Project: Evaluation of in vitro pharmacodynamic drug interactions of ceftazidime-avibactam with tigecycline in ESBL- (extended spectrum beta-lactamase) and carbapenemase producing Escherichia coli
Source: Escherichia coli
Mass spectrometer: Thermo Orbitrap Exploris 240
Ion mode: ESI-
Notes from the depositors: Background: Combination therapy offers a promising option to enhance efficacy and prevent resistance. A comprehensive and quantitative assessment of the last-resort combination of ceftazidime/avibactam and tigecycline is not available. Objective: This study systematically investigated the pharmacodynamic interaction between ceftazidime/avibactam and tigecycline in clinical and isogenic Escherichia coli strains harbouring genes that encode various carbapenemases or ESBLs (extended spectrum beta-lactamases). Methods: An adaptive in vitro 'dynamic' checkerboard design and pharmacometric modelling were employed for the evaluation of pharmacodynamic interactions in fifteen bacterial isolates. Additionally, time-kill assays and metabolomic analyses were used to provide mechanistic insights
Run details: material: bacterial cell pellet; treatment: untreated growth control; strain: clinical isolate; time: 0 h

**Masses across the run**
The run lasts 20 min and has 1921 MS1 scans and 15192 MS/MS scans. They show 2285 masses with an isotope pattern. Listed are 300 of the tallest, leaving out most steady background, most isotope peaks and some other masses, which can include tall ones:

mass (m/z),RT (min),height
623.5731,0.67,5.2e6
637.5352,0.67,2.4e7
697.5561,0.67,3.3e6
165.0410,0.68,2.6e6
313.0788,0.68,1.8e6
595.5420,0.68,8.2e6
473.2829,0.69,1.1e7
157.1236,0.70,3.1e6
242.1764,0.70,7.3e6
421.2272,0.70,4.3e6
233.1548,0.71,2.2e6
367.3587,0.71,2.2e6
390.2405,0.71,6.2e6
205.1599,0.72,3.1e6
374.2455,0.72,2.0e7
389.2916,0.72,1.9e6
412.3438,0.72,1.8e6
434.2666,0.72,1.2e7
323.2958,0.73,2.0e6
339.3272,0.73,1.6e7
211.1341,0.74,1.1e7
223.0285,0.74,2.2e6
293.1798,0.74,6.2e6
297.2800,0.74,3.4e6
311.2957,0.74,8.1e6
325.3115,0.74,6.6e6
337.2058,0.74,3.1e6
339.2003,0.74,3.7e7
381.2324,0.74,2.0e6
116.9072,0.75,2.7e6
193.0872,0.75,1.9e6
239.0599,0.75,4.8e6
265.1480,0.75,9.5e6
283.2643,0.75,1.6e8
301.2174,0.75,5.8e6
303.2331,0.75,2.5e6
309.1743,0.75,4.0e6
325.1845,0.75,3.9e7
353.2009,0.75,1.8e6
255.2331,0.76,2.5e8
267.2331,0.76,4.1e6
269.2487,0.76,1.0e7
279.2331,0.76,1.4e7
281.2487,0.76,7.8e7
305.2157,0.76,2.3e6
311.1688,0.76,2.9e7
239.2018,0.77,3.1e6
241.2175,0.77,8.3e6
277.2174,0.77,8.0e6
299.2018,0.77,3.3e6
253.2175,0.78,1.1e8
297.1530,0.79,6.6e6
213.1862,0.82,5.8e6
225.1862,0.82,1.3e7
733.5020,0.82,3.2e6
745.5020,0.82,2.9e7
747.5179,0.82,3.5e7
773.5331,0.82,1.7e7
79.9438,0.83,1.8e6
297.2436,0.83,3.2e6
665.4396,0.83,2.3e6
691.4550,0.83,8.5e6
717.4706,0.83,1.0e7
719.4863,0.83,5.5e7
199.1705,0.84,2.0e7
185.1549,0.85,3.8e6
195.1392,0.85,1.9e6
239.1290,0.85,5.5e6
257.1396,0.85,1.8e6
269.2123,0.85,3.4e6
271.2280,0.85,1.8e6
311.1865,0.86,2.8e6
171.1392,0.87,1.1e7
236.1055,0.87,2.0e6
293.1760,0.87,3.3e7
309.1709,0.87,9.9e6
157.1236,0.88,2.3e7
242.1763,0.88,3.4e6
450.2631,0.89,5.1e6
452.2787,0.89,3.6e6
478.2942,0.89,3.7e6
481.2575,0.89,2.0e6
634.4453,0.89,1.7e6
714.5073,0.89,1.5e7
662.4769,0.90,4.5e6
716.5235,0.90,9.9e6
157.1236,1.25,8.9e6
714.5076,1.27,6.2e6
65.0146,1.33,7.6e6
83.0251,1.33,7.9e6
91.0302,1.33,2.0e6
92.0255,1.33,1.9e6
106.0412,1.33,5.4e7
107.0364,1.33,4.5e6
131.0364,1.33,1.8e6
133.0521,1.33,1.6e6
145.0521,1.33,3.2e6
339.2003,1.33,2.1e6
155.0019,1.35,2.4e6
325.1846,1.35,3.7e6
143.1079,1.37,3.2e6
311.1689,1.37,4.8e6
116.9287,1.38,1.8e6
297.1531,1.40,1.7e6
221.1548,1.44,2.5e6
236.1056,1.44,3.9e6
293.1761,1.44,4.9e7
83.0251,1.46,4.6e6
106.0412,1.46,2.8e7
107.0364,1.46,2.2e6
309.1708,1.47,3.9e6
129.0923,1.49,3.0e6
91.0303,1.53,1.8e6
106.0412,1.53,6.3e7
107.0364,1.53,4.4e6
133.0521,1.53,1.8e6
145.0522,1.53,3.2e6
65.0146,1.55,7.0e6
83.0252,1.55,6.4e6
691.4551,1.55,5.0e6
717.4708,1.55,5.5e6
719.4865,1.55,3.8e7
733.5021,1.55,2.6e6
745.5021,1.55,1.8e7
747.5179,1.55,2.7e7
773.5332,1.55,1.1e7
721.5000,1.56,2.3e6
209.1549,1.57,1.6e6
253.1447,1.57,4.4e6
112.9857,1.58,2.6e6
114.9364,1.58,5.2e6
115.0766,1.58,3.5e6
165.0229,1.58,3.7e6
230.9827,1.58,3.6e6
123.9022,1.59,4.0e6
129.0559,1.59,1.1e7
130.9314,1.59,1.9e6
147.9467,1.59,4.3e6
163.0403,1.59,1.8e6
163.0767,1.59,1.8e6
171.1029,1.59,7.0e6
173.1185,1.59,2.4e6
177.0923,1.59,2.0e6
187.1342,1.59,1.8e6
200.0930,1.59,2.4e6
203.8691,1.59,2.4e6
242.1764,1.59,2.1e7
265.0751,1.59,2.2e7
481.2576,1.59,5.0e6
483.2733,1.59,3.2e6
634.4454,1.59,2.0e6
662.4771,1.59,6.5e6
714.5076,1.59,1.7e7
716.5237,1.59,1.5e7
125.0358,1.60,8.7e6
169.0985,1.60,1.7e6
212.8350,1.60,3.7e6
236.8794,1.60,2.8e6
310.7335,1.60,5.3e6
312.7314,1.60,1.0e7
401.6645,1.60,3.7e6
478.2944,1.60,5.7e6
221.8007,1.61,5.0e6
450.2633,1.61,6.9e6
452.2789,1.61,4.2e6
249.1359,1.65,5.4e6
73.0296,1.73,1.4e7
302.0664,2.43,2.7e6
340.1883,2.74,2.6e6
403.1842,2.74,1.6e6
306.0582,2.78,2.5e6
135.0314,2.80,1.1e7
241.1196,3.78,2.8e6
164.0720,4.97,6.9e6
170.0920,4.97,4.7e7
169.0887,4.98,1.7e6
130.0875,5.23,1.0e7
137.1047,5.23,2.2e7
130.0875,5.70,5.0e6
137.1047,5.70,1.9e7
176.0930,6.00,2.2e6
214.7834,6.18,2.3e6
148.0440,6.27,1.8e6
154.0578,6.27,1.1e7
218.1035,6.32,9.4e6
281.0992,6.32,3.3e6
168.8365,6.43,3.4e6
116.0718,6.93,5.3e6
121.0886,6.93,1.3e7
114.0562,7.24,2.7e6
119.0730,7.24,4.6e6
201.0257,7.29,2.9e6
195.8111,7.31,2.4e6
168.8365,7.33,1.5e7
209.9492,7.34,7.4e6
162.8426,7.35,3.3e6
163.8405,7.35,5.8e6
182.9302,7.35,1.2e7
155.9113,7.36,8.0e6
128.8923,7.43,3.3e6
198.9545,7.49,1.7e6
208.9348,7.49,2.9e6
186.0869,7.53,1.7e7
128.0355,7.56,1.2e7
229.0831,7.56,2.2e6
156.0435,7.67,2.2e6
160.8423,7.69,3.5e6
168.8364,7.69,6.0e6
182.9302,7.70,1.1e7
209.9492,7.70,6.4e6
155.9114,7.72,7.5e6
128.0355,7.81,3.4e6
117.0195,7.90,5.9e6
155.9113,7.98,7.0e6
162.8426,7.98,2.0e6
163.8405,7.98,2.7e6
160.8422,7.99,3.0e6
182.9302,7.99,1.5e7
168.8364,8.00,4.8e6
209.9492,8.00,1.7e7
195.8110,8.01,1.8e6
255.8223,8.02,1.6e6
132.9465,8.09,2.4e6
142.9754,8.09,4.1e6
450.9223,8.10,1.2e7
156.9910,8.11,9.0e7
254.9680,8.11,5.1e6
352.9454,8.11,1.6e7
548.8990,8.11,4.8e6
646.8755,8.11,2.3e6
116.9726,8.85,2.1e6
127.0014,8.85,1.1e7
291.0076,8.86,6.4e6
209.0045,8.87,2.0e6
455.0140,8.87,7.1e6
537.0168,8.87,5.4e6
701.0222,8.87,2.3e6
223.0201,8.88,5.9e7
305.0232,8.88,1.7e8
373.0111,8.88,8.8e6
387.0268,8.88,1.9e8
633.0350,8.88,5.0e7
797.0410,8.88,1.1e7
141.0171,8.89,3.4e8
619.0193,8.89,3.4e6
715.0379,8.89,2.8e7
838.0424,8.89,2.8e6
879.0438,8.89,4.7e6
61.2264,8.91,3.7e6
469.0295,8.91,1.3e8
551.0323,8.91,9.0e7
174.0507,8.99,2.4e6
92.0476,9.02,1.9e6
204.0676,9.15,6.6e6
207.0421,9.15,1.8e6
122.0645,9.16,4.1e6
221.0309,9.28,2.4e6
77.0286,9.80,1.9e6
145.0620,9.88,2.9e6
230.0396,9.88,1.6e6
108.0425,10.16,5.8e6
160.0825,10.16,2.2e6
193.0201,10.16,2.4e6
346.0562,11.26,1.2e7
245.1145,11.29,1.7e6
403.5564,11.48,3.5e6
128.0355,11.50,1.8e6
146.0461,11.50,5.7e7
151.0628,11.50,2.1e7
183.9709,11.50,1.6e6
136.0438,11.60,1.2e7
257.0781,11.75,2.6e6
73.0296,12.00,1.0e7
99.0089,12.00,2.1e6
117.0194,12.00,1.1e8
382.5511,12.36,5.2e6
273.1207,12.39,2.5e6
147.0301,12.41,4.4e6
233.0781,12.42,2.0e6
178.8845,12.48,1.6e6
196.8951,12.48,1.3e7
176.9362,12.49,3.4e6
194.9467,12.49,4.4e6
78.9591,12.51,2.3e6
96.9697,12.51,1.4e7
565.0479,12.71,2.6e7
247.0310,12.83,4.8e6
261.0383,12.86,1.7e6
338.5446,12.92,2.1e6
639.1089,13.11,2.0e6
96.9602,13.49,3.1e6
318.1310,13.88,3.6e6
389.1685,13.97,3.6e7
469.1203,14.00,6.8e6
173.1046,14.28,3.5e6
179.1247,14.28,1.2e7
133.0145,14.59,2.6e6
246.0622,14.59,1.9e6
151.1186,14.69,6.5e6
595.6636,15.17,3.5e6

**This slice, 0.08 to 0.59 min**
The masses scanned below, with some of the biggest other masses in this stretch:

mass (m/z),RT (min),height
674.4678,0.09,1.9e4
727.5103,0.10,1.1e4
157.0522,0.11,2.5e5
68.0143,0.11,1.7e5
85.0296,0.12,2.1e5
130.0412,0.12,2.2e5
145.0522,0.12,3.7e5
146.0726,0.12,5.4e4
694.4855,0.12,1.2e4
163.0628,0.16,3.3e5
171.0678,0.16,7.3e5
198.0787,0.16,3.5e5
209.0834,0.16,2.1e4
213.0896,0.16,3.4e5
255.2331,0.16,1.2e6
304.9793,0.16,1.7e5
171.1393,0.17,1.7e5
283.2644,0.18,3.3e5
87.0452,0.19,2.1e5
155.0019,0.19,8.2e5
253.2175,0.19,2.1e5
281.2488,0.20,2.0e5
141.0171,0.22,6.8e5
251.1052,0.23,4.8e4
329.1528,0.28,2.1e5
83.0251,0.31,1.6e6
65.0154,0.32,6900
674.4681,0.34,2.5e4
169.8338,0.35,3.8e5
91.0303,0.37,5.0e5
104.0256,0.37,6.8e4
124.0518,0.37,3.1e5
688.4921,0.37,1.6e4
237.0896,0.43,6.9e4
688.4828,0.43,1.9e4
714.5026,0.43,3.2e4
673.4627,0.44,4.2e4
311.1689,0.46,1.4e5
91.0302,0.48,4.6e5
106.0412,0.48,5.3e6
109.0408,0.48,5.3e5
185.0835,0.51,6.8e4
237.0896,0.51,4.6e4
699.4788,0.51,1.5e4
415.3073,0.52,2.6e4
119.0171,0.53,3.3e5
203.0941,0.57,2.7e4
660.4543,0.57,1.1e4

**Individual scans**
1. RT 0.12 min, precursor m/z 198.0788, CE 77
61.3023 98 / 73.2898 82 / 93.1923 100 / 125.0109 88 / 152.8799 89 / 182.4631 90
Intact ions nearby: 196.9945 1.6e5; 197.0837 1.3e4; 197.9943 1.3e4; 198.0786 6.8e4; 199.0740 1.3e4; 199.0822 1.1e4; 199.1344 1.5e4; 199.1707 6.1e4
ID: The ion is C10H8N5-. This scan alone may not settle the call. Much of the strong signal is not assigned to this ion.

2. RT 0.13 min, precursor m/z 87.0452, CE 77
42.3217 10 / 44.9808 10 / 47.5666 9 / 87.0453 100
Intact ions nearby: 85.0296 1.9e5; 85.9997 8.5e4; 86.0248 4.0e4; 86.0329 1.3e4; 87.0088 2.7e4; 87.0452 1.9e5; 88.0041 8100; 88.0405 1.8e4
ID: Best ion formula, uncertain: C4H7O2-. This scan alone may not settle the call.

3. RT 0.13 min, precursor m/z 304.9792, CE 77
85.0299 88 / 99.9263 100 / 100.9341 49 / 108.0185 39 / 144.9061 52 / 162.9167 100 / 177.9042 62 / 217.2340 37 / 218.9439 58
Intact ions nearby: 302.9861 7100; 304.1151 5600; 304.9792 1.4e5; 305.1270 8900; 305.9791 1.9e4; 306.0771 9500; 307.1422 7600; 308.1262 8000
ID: Reads as inorganic or metal-containing ion. Estimated probability 0.80.

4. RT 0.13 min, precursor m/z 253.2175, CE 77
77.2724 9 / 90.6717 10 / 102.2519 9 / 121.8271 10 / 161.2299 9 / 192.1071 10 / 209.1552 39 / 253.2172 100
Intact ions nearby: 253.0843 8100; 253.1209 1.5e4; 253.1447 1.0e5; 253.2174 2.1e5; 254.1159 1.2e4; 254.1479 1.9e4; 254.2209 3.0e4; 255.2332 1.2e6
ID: The ion is C16H29O2-. This scan alone may not settle the call.

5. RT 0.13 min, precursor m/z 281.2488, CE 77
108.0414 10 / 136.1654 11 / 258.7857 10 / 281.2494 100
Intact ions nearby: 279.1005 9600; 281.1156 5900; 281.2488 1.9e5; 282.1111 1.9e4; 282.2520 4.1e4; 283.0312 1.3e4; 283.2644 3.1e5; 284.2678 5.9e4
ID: The ion is C18H33O2-.

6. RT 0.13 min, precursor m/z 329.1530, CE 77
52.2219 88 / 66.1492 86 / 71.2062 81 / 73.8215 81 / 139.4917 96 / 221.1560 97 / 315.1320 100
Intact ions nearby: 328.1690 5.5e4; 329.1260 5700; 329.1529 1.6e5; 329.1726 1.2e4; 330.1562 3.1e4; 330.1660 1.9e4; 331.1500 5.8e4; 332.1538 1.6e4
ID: The ion is C17H26ClO4-. This ion alone may not settle the call. Much of the strong signal is not assigned to this ion.

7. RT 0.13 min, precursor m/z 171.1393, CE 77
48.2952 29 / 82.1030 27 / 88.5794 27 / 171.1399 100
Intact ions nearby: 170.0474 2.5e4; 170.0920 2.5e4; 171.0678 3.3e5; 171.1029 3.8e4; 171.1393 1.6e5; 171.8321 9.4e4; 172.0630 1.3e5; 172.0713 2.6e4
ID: Best ion formula, uncertain: C10H19O2-. This scan alone may not settle the call. The spectrum may be mixed.

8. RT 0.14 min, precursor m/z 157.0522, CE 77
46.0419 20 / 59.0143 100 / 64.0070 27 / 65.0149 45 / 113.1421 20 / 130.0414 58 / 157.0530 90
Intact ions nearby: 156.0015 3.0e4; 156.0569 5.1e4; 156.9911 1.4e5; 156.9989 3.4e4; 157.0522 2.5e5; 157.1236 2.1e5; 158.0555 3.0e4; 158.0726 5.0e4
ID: Mass differences fit HCN to 130.0414. Best ion formula, uncertain: C8H5N4-. The spectrum may be mixed.

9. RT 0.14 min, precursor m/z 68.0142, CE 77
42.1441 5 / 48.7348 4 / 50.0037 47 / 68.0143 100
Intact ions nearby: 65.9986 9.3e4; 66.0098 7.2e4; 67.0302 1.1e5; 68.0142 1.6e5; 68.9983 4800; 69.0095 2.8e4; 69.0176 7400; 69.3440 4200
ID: Mass differences fit H2O to 50.0037. C3H2NO-; most likely C3H3NO as [M-H]-. No structure assigned. This scan alone may not settle the call. Estimated probability 0.84.

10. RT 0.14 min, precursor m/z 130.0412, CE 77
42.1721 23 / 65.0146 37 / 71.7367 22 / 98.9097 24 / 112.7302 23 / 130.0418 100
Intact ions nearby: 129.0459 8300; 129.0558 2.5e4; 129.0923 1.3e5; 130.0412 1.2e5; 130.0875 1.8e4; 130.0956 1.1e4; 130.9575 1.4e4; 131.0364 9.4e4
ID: The ion is C7H4N3-. This scan alone may not settle the call.

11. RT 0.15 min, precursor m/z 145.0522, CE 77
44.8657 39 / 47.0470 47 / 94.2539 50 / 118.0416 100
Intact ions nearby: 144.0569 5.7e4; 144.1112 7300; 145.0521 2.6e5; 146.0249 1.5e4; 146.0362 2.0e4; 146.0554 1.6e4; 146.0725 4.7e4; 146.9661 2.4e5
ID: Mass differences fit HCN to 118.0416. The ion is C7H5N4-. This scan alone may not settle the call. Much of the strong signal is not assigned to this ion.

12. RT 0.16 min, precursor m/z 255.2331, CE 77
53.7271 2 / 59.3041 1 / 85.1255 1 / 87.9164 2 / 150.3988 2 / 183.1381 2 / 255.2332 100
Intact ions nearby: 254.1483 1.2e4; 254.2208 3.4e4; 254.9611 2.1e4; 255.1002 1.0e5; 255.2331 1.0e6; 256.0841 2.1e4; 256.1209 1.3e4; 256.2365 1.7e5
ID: The ion is C16H31O2-. This scan alone may not settle the call.

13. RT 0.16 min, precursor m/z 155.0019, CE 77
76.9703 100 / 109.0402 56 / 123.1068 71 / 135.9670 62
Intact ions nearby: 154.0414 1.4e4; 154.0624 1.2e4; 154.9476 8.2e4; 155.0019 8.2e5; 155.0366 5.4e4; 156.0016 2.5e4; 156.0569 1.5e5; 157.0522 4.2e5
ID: Best ion formula, uncertain: C3H7O5S-.

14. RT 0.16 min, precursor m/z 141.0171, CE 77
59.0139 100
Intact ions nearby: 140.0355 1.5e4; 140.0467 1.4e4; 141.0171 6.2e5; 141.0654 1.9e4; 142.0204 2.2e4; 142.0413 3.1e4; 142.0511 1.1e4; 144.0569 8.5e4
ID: Best ion formula, uncertain: C4H6NaO4-. This ion alone may not settle the call. Estimated probability 0.86.

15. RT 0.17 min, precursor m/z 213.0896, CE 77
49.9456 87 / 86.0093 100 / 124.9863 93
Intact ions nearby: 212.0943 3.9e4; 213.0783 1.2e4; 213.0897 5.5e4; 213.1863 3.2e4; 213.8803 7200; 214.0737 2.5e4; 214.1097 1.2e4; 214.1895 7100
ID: The ion is C10H9N6-. This scan alone may not settle the call. Much of the strong signal is not assigned to this ion. The spectrum may be mixed.

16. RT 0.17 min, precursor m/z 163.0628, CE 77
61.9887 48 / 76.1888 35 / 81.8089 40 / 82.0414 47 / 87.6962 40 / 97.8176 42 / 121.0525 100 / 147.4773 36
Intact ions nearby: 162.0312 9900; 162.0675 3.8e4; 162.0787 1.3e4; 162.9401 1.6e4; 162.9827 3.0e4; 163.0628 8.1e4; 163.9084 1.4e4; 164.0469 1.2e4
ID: Mass differences fit C2H2O to 121.0525. Best ion formula, uncertain: C7H7N4O-. Much of the strong signal is not assigned to this ion.

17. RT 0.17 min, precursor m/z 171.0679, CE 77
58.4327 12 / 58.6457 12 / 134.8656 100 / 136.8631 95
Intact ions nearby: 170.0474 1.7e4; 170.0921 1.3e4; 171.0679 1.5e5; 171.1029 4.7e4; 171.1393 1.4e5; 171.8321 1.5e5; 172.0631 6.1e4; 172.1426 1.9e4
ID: The ion is C9H7N4-. This scan alone may not settle the call. Much of the strong signal is not assigned to this ion. The spectrum may be mixed.

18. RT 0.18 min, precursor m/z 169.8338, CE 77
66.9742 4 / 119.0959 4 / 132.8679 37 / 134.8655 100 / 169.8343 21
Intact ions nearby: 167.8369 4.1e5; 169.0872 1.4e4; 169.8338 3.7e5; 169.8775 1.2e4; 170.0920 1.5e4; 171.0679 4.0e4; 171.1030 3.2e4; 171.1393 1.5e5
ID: Reads as inorganic or metal-containing ion. This scan alone may not settle the call. Estimated probability 0.78.

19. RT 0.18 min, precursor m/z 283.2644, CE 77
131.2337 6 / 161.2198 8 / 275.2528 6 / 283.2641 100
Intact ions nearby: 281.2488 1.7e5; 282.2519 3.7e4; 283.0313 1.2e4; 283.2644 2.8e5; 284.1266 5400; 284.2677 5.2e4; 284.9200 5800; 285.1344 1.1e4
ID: Best ion formula, uncertain: C18H35O2-. This scan alone may not settle the call.

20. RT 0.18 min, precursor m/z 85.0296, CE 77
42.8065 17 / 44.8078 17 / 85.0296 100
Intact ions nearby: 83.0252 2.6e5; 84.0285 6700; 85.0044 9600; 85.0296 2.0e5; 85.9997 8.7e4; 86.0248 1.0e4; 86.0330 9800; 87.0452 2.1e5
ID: The ion is C4H5O2-. This scan alone may not settle the call.

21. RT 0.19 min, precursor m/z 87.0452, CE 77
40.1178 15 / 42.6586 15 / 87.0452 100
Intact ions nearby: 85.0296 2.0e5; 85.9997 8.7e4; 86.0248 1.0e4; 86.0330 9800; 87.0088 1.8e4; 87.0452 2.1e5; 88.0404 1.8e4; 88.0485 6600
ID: Best ion formula, uncertain: C4H7O2-. This scan alone may not settle the call.

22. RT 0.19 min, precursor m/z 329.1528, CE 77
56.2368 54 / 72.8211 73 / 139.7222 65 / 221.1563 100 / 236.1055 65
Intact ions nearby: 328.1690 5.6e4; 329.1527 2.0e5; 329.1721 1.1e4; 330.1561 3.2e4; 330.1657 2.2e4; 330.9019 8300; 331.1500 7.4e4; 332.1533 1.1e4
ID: The ion is C17H26ClO4-. This ion alone may not settle the call. Much of the strong signal is not assigned to this ion.

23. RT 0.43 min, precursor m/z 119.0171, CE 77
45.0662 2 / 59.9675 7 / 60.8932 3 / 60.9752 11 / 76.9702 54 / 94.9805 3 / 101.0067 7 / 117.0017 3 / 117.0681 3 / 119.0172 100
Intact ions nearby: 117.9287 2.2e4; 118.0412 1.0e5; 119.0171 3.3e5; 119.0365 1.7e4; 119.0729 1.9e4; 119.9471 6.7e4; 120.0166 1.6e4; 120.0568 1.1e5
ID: Best ion formula, uncertain: C4H7O2S-. Estimated probability 0.51. Class: Sulfonyls.

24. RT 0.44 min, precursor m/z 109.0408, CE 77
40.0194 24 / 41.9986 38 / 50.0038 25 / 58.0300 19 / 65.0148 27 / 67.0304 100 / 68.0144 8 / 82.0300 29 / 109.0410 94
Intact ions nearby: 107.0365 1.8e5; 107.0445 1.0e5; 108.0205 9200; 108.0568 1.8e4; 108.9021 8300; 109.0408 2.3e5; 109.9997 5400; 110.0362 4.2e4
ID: C5H5N2O-; most likely C5H6N2O as [M-H]-. No structure assigned. Estimated probability 0.99.
Candidates for C5H6N2O [M-H]-, with the chance of each: N-[(Z)-2-cyanoethenyl]acetamide, CC(=O)NC=CC#N: 0.31; N-(1-cyanoethenyl)acetamide, C=C(C#N)NC(C)=O: 0.08; something else: 0.61

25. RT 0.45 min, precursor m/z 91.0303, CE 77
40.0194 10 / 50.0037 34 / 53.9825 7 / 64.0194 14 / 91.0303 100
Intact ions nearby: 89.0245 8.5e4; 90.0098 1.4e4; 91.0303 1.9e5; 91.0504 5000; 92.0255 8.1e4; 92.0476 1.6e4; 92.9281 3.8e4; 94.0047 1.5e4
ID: The ion is C5H3N2-. Estimated probability 1.00.

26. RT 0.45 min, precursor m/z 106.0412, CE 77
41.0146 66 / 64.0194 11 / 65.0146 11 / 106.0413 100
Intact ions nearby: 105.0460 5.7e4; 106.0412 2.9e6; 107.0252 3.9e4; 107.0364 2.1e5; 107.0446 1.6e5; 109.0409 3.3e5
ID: The ion is C5H4N3-. Estimated probability 1.00.

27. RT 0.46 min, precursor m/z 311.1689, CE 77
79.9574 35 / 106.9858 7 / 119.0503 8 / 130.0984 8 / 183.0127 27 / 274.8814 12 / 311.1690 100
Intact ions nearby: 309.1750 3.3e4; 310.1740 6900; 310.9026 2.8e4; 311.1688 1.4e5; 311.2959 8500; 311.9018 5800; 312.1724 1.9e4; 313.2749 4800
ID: Assigned product ions: 183.0127 C8H7O3S-, 119.0503 C8H7O-. C17H27O3S-; most likely C17H28O3S as [M-H]-. No structure assigned. Estimated probability 0.97.
Candidates for C17H28O3S [M-H]-, with the chance of each: 4-undecan-3-ylbenzenesulfonic acid, CCCCCCCCC(CC)c1ccc(S(=O)(=O)O)cc1: 0.14; 4-undecan-2-ylbenzenesulfonic acid, CCCCCCCCCC(C)c1ccc(S(=O)(=O)O)cc1: 0.08; something else: 0.78

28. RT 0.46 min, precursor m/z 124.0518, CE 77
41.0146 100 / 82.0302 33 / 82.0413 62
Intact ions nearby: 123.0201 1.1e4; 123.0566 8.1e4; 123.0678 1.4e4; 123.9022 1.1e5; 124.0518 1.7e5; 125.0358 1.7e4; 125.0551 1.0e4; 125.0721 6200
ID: The ion is C5H6N3O-. Estimated probability 1.00.

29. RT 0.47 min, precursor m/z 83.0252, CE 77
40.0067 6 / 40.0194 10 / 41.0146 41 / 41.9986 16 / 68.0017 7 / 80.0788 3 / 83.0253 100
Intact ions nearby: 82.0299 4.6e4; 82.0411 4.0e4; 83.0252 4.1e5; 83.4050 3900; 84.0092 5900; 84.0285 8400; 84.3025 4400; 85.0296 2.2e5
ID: The ion is C3H3N2O-. Estimated probability 1.00.

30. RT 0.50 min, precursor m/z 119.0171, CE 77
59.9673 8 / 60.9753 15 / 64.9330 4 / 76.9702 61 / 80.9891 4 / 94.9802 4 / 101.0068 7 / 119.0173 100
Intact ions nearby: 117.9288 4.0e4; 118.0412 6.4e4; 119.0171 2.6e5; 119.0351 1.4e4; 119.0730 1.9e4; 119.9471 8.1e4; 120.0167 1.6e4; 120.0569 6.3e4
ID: Best ion formula, uncertain: C4H7O2S-. Estimated probability 0.51. Class: Sulfonyls.

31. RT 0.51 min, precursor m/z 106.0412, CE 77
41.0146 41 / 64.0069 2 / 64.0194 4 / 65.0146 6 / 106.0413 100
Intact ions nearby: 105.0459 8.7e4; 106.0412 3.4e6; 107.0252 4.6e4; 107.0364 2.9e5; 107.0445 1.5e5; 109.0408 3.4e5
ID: C5H4N3-; most likely C5H5N3 as [M-H]-. No structure assigned. Estimated probability 0.90.
Candidates for C5H5N3 [M-H]-, with the chance of each: 5-ethynyl-1H-imidazol-2-amine, C#Cc1cnc(N)[nH]1: 0.11; CC(CC#N)=NC#N (in silico): 0.04; something else: 0.85

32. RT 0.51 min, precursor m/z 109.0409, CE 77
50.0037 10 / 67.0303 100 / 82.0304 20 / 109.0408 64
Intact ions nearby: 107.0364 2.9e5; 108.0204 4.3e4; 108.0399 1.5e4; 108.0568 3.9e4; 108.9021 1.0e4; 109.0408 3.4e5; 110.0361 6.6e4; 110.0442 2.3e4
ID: Fragment formulas: 82.0304 C4H4NO-, 67.0303 C3H3N2-, 50.0037 C3N-. C5H5N2O-; most likely C5H6N2O as [M-H]-. No structure assigned. Estimated probability 0.99.
Candidates for C5H6N2O [M-H]-, with the chance of each: N-[(Z)-2-cyanoethenyl]acetamide, CC(=O)NC=CC#N: 0.36; N-(1-cyanoethenyl)acetamide, C=C(C#N)NC(C)=O: 0.12; 1-Acetylimidazole, CC(=O)n1ccnc1: 0.04; something else: 0.48

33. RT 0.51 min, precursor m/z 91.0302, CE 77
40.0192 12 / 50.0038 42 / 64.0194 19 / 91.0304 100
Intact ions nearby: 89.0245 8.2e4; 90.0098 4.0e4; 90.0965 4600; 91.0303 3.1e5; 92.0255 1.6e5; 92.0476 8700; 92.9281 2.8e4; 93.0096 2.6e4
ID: The ion is C5H3N2-. Estimated probability 1.00.

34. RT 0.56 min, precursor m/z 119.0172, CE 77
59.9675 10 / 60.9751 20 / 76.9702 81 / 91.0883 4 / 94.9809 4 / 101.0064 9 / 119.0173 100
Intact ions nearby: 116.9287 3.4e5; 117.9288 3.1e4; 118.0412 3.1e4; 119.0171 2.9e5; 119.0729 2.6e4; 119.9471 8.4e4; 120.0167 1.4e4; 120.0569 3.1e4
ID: Best ion formula, uncertain: C4H7O2S-. Estimated probability 0.51. Class: Sulfonyls.

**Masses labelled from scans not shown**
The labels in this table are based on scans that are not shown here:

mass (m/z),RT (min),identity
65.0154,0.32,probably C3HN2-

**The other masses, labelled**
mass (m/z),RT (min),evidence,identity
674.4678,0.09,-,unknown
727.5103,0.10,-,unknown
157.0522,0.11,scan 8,tentatively C8H5N4- (the spectrum may be mixed)
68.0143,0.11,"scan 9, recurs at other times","probably C3H3NO [M-H]- (perhaps background, or a peak's tail)"
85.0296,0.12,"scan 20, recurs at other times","probably C4H5O2- (perhaps background, or a peak's tail)"
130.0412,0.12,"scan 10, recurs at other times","probably C7H4N3- (perhaps background, or a peak's tail)"
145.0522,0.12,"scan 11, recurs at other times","probably C7H5N4- (the spectrum may be mixed) (perhaps background, or a peak's tail)"
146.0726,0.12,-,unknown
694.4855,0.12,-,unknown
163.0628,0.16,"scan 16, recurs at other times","tentatively C7H7N4O- (the spectrum may be mixed) (perhaps background, or a peak's tail)"
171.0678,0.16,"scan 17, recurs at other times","probably C9H7N4- (the spectrum may be mixed) (perhaps background, or a peak's tail)"
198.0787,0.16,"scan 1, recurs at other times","probably C10H8N5- (the spectrum may be mixed) (perhaps background, or a peak's tail)"
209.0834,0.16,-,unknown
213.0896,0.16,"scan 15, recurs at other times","probably C10H9N6- (the spectrum may be mixed) (perhaps background, or a peak's tail)"
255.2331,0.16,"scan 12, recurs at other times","probably C16H31O2- (perhaps background, or a peak's tail)"
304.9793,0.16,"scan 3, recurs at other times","probably an inorganic or metal-containing ion (perhaps background, or a peak's tail)"
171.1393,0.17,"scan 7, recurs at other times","tentatively C10H19O2- (the spectrum may be mixed) (perhaps background, or a peak's tail)"
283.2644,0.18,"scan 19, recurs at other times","tentatively C18H35O2- (perhaps background, or a peak's tail)"
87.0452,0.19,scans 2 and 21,tentatively C4H7O2-
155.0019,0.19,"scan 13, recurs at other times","tentatively C3H7O5S- (perhaps background, or a peak's tail)"
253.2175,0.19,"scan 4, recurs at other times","probably C16H29O2- (perhaps background, or a peak's tail)"
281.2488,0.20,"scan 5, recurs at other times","probably C18H33O2- (perhaps background, or a peak's tail)"
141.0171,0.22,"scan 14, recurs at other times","tentatively C4H6NaO4- (perhaps background, or a peak's tail)"
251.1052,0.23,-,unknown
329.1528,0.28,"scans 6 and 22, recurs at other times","probably C17H26ClO4- (the spectrum may be mixed) (perhaps background, or a peak's tail)"
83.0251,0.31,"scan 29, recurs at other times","C3H3N2O- (perhaps background, or a peak's tail)"
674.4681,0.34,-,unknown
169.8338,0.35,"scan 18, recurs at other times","probably an inorganic or metal-containing ion (perhaps background, or a peak's tail)"
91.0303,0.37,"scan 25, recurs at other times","C5H3N2- (perhaps background, or a peak's tail)"
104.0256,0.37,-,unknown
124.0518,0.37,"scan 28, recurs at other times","C5H6N3O- (perhaps background, or a peak's tail)"
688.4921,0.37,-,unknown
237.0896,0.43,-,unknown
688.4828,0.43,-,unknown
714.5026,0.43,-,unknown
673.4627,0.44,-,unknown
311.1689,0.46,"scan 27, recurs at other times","probably C17H28O3S [M-H]- (perhaps background, or a peak's tail)"
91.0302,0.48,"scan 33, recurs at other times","C5H3N2- (perhaps background, or a peak's tail)"
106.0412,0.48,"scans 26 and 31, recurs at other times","probably C5H5N3 [M-H]- (perhaps background, or a peak's tail)"
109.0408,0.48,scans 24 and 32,probably C5H6N2O [M-H]-
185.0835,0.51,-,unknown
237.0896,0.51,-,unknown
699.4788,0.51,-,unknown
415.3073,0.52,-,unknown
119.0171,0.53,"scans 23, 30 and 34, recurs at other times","tentatively C4H7O2S- (perhaps background, or a peak's tail)"
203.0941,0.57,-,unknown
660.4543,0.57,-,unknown